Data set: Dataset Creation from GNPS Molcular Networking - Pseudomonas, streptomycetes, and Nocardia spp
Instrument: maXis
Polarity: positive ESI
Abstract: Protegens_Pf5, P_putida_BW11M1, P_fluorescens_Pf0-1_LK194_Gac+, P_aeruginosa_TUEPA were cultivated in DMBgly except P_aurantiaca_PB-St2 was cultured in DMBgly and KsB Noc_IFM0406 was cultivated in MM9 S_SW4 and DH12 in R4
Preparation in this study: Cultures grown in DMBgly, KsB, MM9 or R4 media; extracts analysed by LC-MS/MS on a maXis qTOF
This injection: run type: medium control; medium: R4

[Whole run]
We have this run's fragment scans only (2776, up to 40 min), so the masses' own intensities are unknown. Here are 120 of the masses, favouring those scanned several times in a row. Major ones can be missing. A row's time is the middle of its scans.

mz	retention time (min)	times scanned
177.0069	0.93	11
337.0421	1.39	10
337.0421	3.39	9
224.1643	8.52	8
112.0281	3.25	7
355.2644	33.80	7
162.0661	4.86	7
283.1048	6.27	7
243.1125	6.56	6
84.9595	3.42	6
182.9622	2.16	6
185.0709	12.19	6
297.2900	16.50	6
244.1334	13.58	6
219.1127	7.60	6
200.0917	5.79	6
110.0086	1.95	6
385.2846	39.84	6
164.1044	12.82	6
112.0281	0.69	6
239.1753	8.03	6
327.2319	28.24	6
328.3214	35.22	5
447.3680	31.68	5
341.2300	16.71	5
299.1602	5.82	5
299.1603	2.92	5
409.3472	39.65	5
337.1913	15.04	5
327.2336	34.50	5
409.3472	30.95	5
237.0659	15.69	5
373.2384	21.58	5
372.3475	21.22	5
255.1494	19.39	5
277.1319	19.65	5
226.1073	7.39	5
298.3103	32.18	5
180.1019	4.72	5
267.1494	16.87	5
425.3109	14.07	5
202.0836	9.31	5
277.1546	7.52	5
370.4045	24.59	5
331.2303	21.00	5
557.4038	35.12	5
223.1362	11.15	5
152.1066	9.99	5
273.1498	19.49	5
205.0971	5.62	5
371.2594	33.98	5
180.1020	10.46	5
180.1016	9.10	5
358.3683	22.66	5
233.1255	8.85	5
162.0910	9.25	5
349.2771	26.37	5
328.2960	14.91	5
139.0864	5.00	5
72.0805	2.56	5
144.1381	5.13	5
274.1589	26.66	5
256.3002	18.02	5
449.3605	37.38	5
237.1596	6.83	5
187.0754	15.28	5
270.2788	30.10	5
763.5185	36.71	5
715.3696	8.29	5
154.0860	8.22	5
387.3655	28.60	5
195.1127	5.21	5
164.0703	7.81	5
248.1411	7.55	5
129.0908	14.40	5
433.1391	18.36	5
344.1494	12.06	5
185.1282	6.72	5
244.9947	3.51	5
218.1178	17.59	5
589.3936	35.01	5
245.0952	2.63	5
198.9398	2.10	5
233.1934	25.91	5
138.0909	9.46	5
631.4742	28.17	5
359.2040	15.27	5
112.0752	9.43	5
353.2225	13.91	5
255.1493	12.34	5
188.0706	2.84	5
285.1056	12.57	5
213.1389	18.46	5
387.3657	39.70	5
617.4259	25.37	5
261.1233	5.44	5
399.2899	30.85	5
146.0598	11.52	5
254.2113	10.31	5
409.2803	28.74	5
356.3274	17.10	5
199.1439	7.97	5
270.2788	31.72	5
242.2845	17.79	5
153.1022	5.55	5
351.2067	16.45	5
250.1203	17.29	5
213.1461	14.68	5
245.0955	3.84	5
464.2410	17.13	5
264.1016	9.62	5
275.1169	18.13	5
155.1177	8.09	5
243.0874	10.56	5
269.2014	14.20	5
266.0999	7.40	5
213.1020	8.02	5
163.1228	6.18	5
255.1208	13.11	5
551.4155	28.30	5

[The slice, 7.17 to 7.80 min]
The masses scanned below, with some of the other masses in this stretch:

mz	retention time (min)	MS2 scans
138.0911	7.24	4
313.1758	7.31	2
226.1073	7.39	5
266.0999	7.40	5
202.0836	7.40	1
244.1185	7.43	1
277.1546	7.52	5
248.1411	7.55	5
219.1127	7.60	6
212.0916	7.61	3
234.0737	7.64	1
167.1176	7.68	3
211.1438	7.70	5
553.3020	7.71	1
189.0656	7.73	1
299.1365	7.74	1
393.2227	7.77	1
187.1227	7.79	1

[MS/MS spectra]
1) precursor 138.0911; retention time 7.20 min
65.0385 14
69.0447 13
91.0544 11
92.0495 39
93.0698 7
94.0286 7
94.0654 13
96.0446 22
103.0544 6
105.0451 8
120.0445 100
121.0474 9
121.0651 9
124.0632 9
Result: Composition C8H12NO+; not identified further. Some main peaks are unassigned, so the spectrum may be mixed.

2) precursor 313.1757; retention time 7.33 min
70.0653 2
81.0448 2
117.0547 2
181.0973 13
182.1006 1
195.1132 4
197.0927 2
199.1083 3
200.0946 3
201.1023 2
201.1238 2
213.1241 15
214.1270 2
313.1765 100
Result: Fragments with one fitting formula: 117.0547 C5H9O3+, 81.0448 C4H5N2+, 70.0653 C4H8N+. Candidate ion formulas, none certain: C15H25N2O5+, score 0.43.

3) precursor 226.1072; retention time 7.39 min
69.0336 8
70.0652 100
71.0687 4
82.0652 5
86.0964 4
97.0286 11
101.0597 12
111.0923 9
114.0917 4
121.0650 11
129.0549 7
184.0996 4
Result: C11H16NO4+; most likely C11H15NO4 as [M+H]+. No structure assigned.
Assigned peaks: 69.0336 C4H5O+ | 70.0652 C4H8N+ | 82.0652 C5H8N+ | 86.0964 C5H12N+ | 97.0286 C5H5O2+ | 101.0597 C5H9O2+ | 114.0917 C6H12NO+ | 121.0650 C8H9O+ | 129.0549 C6H9O3+

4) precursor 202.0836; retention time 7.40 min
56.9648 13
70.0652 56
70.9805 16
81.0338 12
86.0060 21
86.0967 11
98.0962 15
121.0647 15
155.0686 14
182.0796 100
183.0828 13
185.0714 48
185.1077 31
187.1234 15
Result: Fragments with one fitting formula: 98.0962 C6H12N+, 81.0338 C5H5O+, 70.0652 C4H8N+.

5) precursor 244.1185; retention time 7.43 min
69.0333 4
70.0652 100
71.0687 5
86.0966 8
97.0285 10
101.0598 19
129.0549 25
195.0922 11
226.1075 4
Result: C11H18NO5+; most likely C11H17NO5 as [M+H]+. No structure assigned. Likely class: Carboxylic acids and derivatives.
Assigned peaks: 69.0333 C4H5O+ | 70.0652 C4H8N+ | 86.0966 C5H12N+ | 97.0285 C5H5O2+ | 101.0598 C5H9O2+ | 129.0549 C6H9O3+ | 226.1075 C11H16NO4+

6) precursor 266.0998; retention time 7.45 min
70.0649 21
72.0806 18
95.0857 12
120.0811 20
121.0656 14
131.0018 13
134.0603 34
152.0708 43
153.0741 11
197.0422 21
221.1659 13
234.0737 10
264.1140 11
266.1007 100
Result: Appears at about the same time as scan 5, and the two masses fit one molecule, C11H17NO5, as [M+H]+ there and [M+Na]+ here. So this ion is probably C11H17NNaO5+.
Assigned peaks: 70.0649 C4H8N+ | 72.0806 C4H10N+ | 95.0857 C7H11+ | 120.0811 C8H10N+ | 121.0656 C8H9O+ | 134.0603 C8H8NO+ | 152.0708 C8H10NO2+ | 197.0422 C7H10NaO5+ | 234.0737 C10H13NNaO4+ | 266.1007 C11H17NNaO5+ (precursor)

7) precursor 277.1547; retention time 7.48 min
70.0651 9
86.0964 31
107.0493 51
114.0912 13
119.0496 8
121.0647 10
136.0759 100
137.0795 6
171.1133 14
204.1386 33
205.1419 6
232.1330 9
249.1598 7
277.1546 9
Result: Tentative: Cyclo(Tyr-Leu) (C15H20N2O3, [M+H]+), CC(C)CC1NC(=O)C(Cc2ccc(O)cc2)NC1=O, or a close isomer. Belongs to Organic acids and derivatives > Carboxylic acids and derivatives.
Assigned peaks: 86.0964 C5H12N+ | 107.0493 C7H7O+ | 114.0912 C6H12NO+ | 119.0496 C8H7O+ | 121.0647 C8H9O+ | 136.0759 C8H10NO+ | 171.1133 C8H15N2O2+ | 204.1386 C13H18NO+ | 232.1330 C14H18NO2+ | 249.1598 C14H21N2O2+ | 277.1546 C15H21N2O3+ (precursor)

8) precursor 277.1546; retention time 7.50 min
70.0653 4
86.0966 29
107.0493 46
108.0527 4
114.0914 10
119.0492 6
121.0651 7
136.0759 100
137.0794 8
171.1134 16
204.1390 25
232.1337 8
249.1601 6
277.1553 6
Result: [M+H]+, C15H20N2O3, O=C1NC(CC(C)C)C(=O)NC1Cc1ccc(O)cc1, Cyclo(Tyr-Leu) [level 2] A positional isomer or stereoisomer could give the same spectrum. Compound class: Organic acids and derivatives > Carboxylic acids and derivatives.
Assigned peaks: 86.0966 C5H12N+ | 107.0493 C7H7O+ | 114.0914 C6H12NO+ | 119.0492 C8H7O+ | 121.0651 C8H9O+ | 136.0759 C8H10NO+ | 171.1134 C8H15N2O2+ | 204.1390 C13H18NO+ | 232.1337 C14H18NO2+ | 249.1601 C14H21N2O2+ | 277.1553 C15H21N2O3+ (precursor)

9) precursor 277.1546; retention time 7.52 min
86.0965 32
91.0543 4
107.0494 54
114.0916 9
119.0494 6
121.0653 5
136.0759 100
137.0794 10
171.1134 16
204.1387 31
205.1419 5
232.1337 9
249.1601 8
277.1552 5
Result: C15H20N2O3, seen as [M+H]+. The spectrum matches Cyclo(Tyr-Leu), CC(C)CC1NC(=O)C(Cc2ccc(O)cc2)NC1=O (MSI level 2). Stereochemistry is not determined. Compound class: Organic acids and derivatives > Carboxylic acids and derivatives.
Assigned peaks: 86.0965 C5H12N+ | 91.0543 C7H7+ | 107.0494 C7H7O+ | 114.0916 C6H12NO+ | 119.0494 C8H7O+ | 121.0653 C8H9O+ | 136.0759 C8H10NO+ | 171.1134 C8H15N2O2+ | 204.1387 C13H18NO+ | 232.1337 C14H18NO2+ | 249.1601 C14H21N2O2+ | 277.1552 C15H21N2O3+ (precursor)

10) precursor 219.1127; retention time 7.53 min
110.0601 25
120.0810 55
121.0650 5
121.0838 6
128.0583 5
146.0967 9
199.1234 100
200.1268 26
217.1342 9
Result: C12H15N2O2+; most likely C12H14N2O2 as [M+H]+. No structure assigned. Some main peaks are unassigned, so the spectrum may be mixed.

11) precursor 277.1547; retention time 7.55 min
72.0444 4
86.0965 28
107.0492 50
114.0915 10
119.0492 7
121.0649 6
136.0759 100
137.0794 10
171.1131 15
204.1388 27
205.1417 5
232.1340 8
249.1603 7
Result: C15H20N2O3, seen as [M+H]+. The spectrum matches Cyclo(Tyr-Leu), CC(C)CC1NC(=O)C(Cc2ccc(O)cc2)NC1=O (MSI level 2). A positional isomer or stereoisomer could give the same spectrum. (Organic acids and derivatives / Carboxylic acids and derivatives).
Assigned peaks: 72.0444 C3H6NO+ | 86.0965 C5H12N+ | 107.0492 C7H7O+ | 114.0915 C6H12NO+ | 119.0492 C8H7O+ | 121.0649 C8H9O+ | 136.0759 C8H10NO+ | 171.1131 C8H15N2O2+ | 204.1388 C13H18NO+ | 232.1340 C14H18NO2+ | 249.1603 C14H21N2O2+

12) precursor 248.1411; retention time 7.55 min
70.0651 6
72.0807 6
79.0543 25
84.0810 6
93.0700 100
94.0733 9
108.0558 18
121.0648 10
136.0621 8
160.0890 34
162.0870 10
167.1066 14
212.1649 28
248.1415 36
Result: Precursor loses HCl to 212.1649. Fragments with one fitting formula: 93.0700 C7H9+, 84.0810 C5H10N+, 79.0543 C6H7+, 72.0807 C4H10N+, 70.0651 C4H8N+.

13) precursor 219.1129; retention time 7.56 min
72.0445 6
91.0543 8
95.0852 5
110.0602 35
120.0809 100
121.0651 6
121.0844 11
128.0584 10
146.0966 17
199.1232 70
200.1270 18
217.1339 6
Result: C12H15N2O2+; most likely C12H14N2O2 as [M+H]+. No structure assigned. Likely class: Carboxylic acids and derivatives.
Ranked candidates for C12H14N2O2 [M+H]+: 0.26 Cyclo(L-Phe-Ala), CC1NC(=O)C(Cc2ccccc2)NC1=O | 0.74 none of these
Assigned peaks: 72.0445 C3H6NO+ | 91.0543 C7H7+ | 95.0852 C7H11+ | 110.0602 C6H8NO+ | 120.0809 C8H10N+ | 121.0651 C8H9O+ | 146.0966 C10H12N+

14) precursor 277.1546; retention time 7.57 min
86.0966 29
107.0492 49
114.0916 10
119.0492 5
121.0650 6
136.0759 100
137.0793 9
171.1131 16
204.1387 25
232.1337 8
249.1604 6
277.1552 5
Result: Putatively Cyclo(Tyr-Leu) (C15H20N2O3, [M+H]+): CC(C)CC1NC(=O)C(Cc2ccc(O)cc2)NC1=O Regioisomers cannot be ruled out by MS2. Class: Carboxylic acids and derivatives.
Assigned peaks: 86.0966 C5H12N+ | 107.0492 C7H7O+ | 114.0916 C6H12NO+ | 119.0492 C8H7O+ | 121.0650 C8H9O+ | 136.0759 C8H10NO+ | 171.1131 C8H15N2O2+ | 204.1387 C13H18NO+ | 232.1337 C14H18NO2+ | 249.1604 C14H21N2O2+ | 277.1552 C15H21N2O3+ (precursor)

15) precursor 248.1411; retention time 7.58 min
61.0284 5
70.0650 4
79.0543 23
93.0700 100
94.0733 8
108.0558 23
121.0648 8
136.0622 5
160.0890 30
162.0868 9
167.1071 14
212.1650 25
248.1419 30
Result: Precursor loses HCl to 212.1650. Fragments with one fitting formula: 93.0700 C7H9+, 79.0543 C6H7+, 61.0284 C2H5O2+.

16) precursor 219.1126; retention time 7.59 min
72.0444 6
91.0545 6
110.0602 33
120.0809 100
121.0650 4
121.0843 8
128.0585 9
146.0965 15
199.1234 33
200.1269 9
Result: C12H15N2O2+; most likely C12H14N2O2 as [M+H]+. No structure assigned. Likely class: Carboxylic acids and derivatives.
Ranked candidates for C12H14N2O2 [M+H]+: 0.26 Cyclo(L-Phe-Ala), CC1NC(=O)C(Cc2ccccc2)NC1=O | 0.74 none of these
Assigned peaks: 72.0444 C3H6NO+ | 91.0545 C7H7+ | 110.0602 C6H8NO+ | 120.0809 C8H10N+ | 121.0650 C8H9O+ | 146.0965 C10H12N+

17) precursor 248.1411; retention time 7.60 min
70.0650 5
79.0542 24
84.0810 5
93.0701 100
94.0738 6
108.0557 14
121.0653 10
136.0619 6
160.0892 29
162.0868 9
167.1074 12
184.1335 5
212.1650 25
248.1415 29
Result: Precursor loses HCl to 212.1650. Fragments with one fitting formula: 121.0653 C8H9O+, 93.0701 C7H9+, 79.0542 C6H7+.

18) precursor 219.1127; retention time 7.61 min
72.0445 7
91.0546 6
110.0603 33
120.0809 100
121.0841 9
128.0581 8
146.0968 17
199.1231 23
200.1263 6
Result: C12H15N2O2+; most likely C12H14N2O2 as [M+H]+. No structure assigned. Likely class: Carboxylic acids and derivatives.
Ranked candidates for C12H14N2O2 [M+H]+: 0.26 Cyclo(L-Phe-Ala), CC1NC(=O)C(Cc2ccccc2)NC1=O | 0.74 none of these
Assigned peaks: 72.0445 C3H6NO+ | 91.0546 C7H7+ | 110.0603 C6H8NO+ | 120.0809 C8H10N+ | 146.0968 C10H12N+

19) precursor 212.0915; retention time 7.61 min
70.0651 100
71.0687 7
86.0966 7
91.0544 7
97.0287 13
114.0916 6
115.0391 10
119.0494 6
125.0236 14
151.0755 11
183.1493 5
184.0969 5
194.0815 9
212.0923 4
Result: C10H14NO4+; most likely C10H13NO4 as [M+H]+. No structure assigned.
Assigned peaks: 70.0651 C4H8N+ | 91.0544 C7H7+ | 97.0287 C5H5O2+ | 114.0916 C6H12NO+ | 115.0391 C5H7O3+ | 119.0494 C8H7O+ | 125.0236 C6H5O3+ | 151.0755 C9H11O2+ | 184.0969 C9H14NO3+ | 194.0815 C10H12NO3+ | 212.0923 C10H14NO4+ (precursor)

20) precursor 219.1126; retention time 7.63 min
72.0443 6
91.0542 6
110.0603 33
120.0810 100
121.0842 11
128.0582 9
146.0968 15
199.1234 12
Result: C12H15N2O2+; most likely C12H14N2O2 as [M+H]+. No structure assigned. Likely class: Carboxylic acids and derivatives.
Ranked candidates for C12H14N2O2 [M+H]+: 0.26 Cyclo(L-Phe-Ala), CC1NC(=O)C(Cc2ccccc2)NC1=O | 0.74 none of these
Assigned peaks: 72.0443 C3H6NO+ | 91.0542 C7H7+ | 110.0603 C6H8NO+ | 120.0810 C8H10N+ | 146.0968 C10H12N+

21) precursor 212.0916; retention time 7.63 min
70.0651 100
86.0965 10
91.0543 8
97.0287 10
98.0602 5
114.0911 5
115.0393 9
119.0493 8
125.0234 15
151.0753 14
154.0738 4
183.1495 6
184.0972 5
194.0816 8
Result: C10H14NO4+; most likely C10H13NO4 as [M+H]+. No structure assigned.
Assigned peaks: 70.0651 C4H8N+ | 91.0543 C7H7+ | 97.0287 C5H5O2+ | 98.0602 C5H8NO+ | 114.0911 C6H12NO+ | 115.0393 C5H7O3+ | 119.0493 C8H7O+ | 125.0234 C6H5O3+ | 151.0753 C9H11O2+ | 184.0972 C9H14NO3+ | 194.0816 C10H12NO3+

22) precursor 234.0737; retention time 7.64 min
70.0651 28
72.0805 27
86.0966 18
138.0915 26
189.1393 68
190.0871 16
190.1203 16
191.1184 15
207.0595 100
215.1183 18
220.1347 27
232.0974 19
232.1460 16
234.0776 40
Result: Comes out with scan 19, and together they fit one molecule, C10H13NO4, as [M+H]+ there and [M+Na]+ here. The ion is then C10H13NNaO4+.

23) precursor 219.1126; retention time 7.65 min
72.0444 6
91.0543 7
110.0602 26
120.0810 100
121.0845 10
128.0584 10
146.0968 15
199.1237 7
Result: C12H15N2O2+; most likely C12H14N2O2 as [M+H]+. No structure assigned. Likely class: Carboxylic acids and derivatives.
Ranked candidates for C12H14N2O2 [M+H]+: 0.45 Cyclo(L-Phe-Ala), CC1NC(=O)C(Cc2ccccc2)NC1=O | 0.55 none of these
Assigned peaks: 72.0444 C3H6NO+ | 91.0543 C7H7+ | 110.0602 C6H8NO+ | 120.0810 C8H10N+ | 146.0968 C10H12N+

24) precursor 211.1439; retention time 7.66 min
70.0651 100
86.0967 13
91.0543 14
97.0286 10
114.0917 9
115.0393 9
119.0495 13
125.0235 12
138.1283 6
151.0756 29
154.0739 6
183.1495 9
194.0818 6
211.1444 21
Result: Likely Cyclo(proline-leucine), CC(C)CC1NC(=O)C2CCCN2C1=O or a close isomer (C11H18N2O2, [M+H]+). Likely class: Carboxylic acids and derivatives.
Assigned peaks: 70.0651 C4H8N+ | 86.0967 C5H12N+ | 91.0543 C7H7+ | 97.0286 C5H5O2+ | 114.0917 C6H12NO+ | 119.0495 C8H7O+ | 138.1283 C9H16N+ | 151.0756 C9H11O2+ | 183.1495 C10H19N2O+ | 211.1444 C11H19N2O2+ (precursor)

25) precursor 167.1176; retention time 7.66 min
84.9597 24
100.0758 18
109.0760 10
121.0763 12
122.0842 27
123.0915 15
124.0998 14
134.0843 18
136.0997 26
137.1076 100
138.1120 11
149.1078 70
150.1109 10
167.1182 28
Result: C9H15N2O+; most likely C9H14N2O as [M+H]+. No structure assigned.
Ranked candidates for C9H14N2O [M+H]+: 0.18 2-(3,5,6-trimethylpyrazin-2-yl)ethanol, Cc1nc(C)c(CCO)nc1C | 0.82 none of these
Assigned peaks: 100.0758 C5H10NO+ | 109.0760 C6H9N2+ | 121.0763 C7H9N2+ | 122.0842 C7H10N2+• | 123.0915 C7H11N2+ | 134.0843 C8H10N2+• | 136.0997 C8H12N2+• | 137.1076 C8H13N2+ | 149.1078 C9H13N2+ | 167.1182 C9H15N2O+ (precursor)

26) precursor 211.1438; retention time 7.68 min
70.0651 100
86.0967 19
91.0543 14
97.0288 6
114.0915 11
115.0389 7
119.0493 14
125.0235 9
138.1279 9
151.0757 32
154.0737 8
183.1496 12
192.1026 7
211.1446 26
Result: Likely Cyclo(proline-leucine), CC(C)CC1NC(=O)C2CCCN2C1=O or a close isomer (C11H18N2O2, [M+H]+). Likely class: Carboxylic acids and derivatives.
Assigned peaks: 70.0651 C4H8N+ | 86.0967 C5H12N+ | 91.0543 C7H7+ | 97.0288 C5H5O2+ | 114.0915 C6H12NO+ | 119.0493 C8H7O+ | 138.1279 C9H16N+ | 151.0757 C9H11O2+ | 183.1496 C10H19N2O+ | 211.1446 C11H19N2O2+ (precursor)

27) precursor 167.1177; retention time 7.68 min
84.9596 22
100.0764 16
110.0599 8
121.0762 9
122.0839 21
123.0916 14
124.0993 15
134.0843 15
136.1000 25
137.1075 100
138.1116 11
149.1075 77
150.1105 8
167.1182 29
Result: C9H15N2O+; most likely C9H14N2O as [M+H]+. No structure assigned.
Ranked candidates for C9H14N2O [M+H]+: 0.18 2-(3,5,6-trimethylpyrazin-2-yl)ethanol, Cc1nc(C)c(CCO)nc1C | 0.82 none of these
Assigned peaks: 100.0764 C5H10NO+ | 110.0599 C6H8NO+ | 121.0762 C7H9N2+ | 122.0839 C7H10N2+• | 123.0916 C7H11N2+ | 134.0843 C8H10N2+• | 136.1000 C8H12N2+• | 137.1075 C8H13N2+ | 149.1075 C9H13N2+ | 167.1182 C9H15N2O+ (precursor)

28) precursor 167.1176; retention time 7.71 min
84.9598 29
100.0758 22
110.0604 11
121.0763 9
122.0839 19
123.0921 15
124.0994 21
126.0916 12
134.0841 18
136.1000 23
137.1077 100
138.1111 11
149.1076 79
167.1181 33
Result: C9H15N2O+; most likely C9H14N2O as [M+H]+. No structure assigned.
Ranked candidates for C9H14N2O [M+H]+: 0.18 2-(3,5,6-trimethylpyrazin-2-yl)ethanol, Cc1nc(C)c(CCO)nc1C | 0.82 none of these
Assigned peaks: 100.0758 C5H10NO+ | 110.0604 C6H8NO+ | 121.0763 C7H9N2+ | 122.0839 C7H10N2+• | 123.0921 C7H11N2+ | 126.0916 C7H12NO+ | 134.0841 C8H10N2+• | 136.1000 C8H12N2+• | 137.1077 C8H13N2+ | 149.1076 C9H13N2+ | 167.1181 C9H15N2O+ (precursor)

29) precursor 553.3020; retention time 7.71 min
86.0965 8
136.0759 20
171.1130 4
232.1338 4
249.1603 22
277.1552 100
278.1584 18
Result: Composition C30H41N4O6+; not identified further. Likely class: Carboxylic acids and derivatives.
Assigned peaks: 86.0965 C5H12N+ | 136.0759 C8H10NO+ | 171.1130 C8H15N2O2+ | 232.1338 C14H18NO2+ | 249.1603 C14H21N2O2+ | 277.1552 C15H21N2O3+

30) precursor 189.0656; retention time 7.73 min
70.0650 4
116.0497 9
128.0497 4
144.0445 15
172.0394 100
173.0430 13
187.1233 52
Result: C10H9N2O2+; most likely C10H8N2O2 as [M+H]+. No structure assigned.
Assigned peaks: 116.0497 C8H6N+ | 128.0497 C9H6N+ | 144.0445 C9H6NO+ | 172.0394 C10H6NO2+

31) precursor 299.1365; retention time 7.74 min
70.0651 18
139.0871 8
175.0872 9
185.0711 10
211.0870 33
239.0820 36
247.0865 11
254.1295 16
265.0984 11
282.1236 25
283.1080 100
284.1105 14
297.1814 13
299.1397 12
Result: Fragments with one fitting formula: 139.0871 C7H11N2O+, 70.0651 C4H8N+.

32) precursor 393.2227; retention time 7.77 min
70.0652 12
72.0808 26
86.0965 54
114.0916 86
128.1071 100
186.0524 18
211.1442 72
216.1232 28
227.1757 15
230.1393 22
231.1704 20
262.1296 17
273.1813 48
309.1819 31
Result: C17H33N2O8+; most likely C17H32N2O8 as [M+H]+. No structure assigned.
Assigned peaks: 70.0652 C4H8N+ | 72.0808 C4H10N+ | 86.0965 C5H12N+ | 114.0916 C6H12NO+ | 128.1071 C7H14NO+ | 186.0524 C8H10O5+• | 211.1442 C11H19N2O2+ | 216.1232 C10H18NO4+ | 227.1757 C12H23N2O2+ | 230.1393 C11H20NO4+ | 231.1704 C11H23N2O3+ | 262.1296 C11H20NO6+ | 273.1813 C13H25N2O4+ | 309.1819 C16H25N2O4+

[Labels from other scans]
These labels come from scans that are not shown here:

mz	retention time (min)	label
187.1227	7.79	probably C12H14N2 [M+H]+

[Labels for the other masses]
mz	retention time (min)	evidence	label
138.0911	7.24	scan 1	probably C8H12NO+ (the spectrum may be mixed)
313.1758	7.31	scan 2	no label
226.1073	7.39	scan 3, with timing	probably [M+H-H2O]+ of the molecule that gives 244.1185 (C11H17NO5)
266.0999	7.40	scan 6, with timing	probably [M+Na]+ of the molecule that gives 244.1185 (C11H17NO5)
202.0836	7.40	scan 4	no label
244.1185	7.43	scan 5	probably C11H17NO5 [M+H]+
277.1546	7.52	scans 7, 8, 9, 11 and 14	putatively Cyclo(Tyr-Leu) or an isomer, C15H20N2O3 [M+H]+
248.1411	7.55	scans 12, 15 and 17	no label
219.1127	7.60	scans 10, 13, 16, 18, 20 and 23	probably C12H14N2O2 [M+H]+ (the spectrum may be mixed)
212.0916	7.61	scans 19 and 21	probably C10H13NO4 [M+H]+
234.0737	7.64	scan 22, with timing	probably [M+Na]+ of the molecule that gives 212.0916 (C10H13NO4)
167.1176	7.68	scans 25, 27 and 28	probably C9H14N2O [M+H]+
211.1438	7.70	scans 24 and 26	likely Cyclo(proline-leucine) or an isomer, C11H18N2O2 [M+H]+
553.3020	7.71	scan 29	C30H41N4O6+
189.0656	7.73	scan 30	probably C10H8N2O2 [M+H]+
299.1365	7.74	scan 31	no label
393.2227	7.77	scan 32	probably C17H32N2O8 [M+H]+

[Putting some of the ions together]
- At 7.43 min, 3 masses probably come from one molecule, C11H17NO5: 244.1185 [M+H]+, 266.0999 [M+Na]+ and 226.1073 [M+H-H2O]+.
- At 7.61 min, 2 masses probably come from one molecule, C10H13NO4: 212.0916 [M+H]+ and 234.0737 [M+Na]+.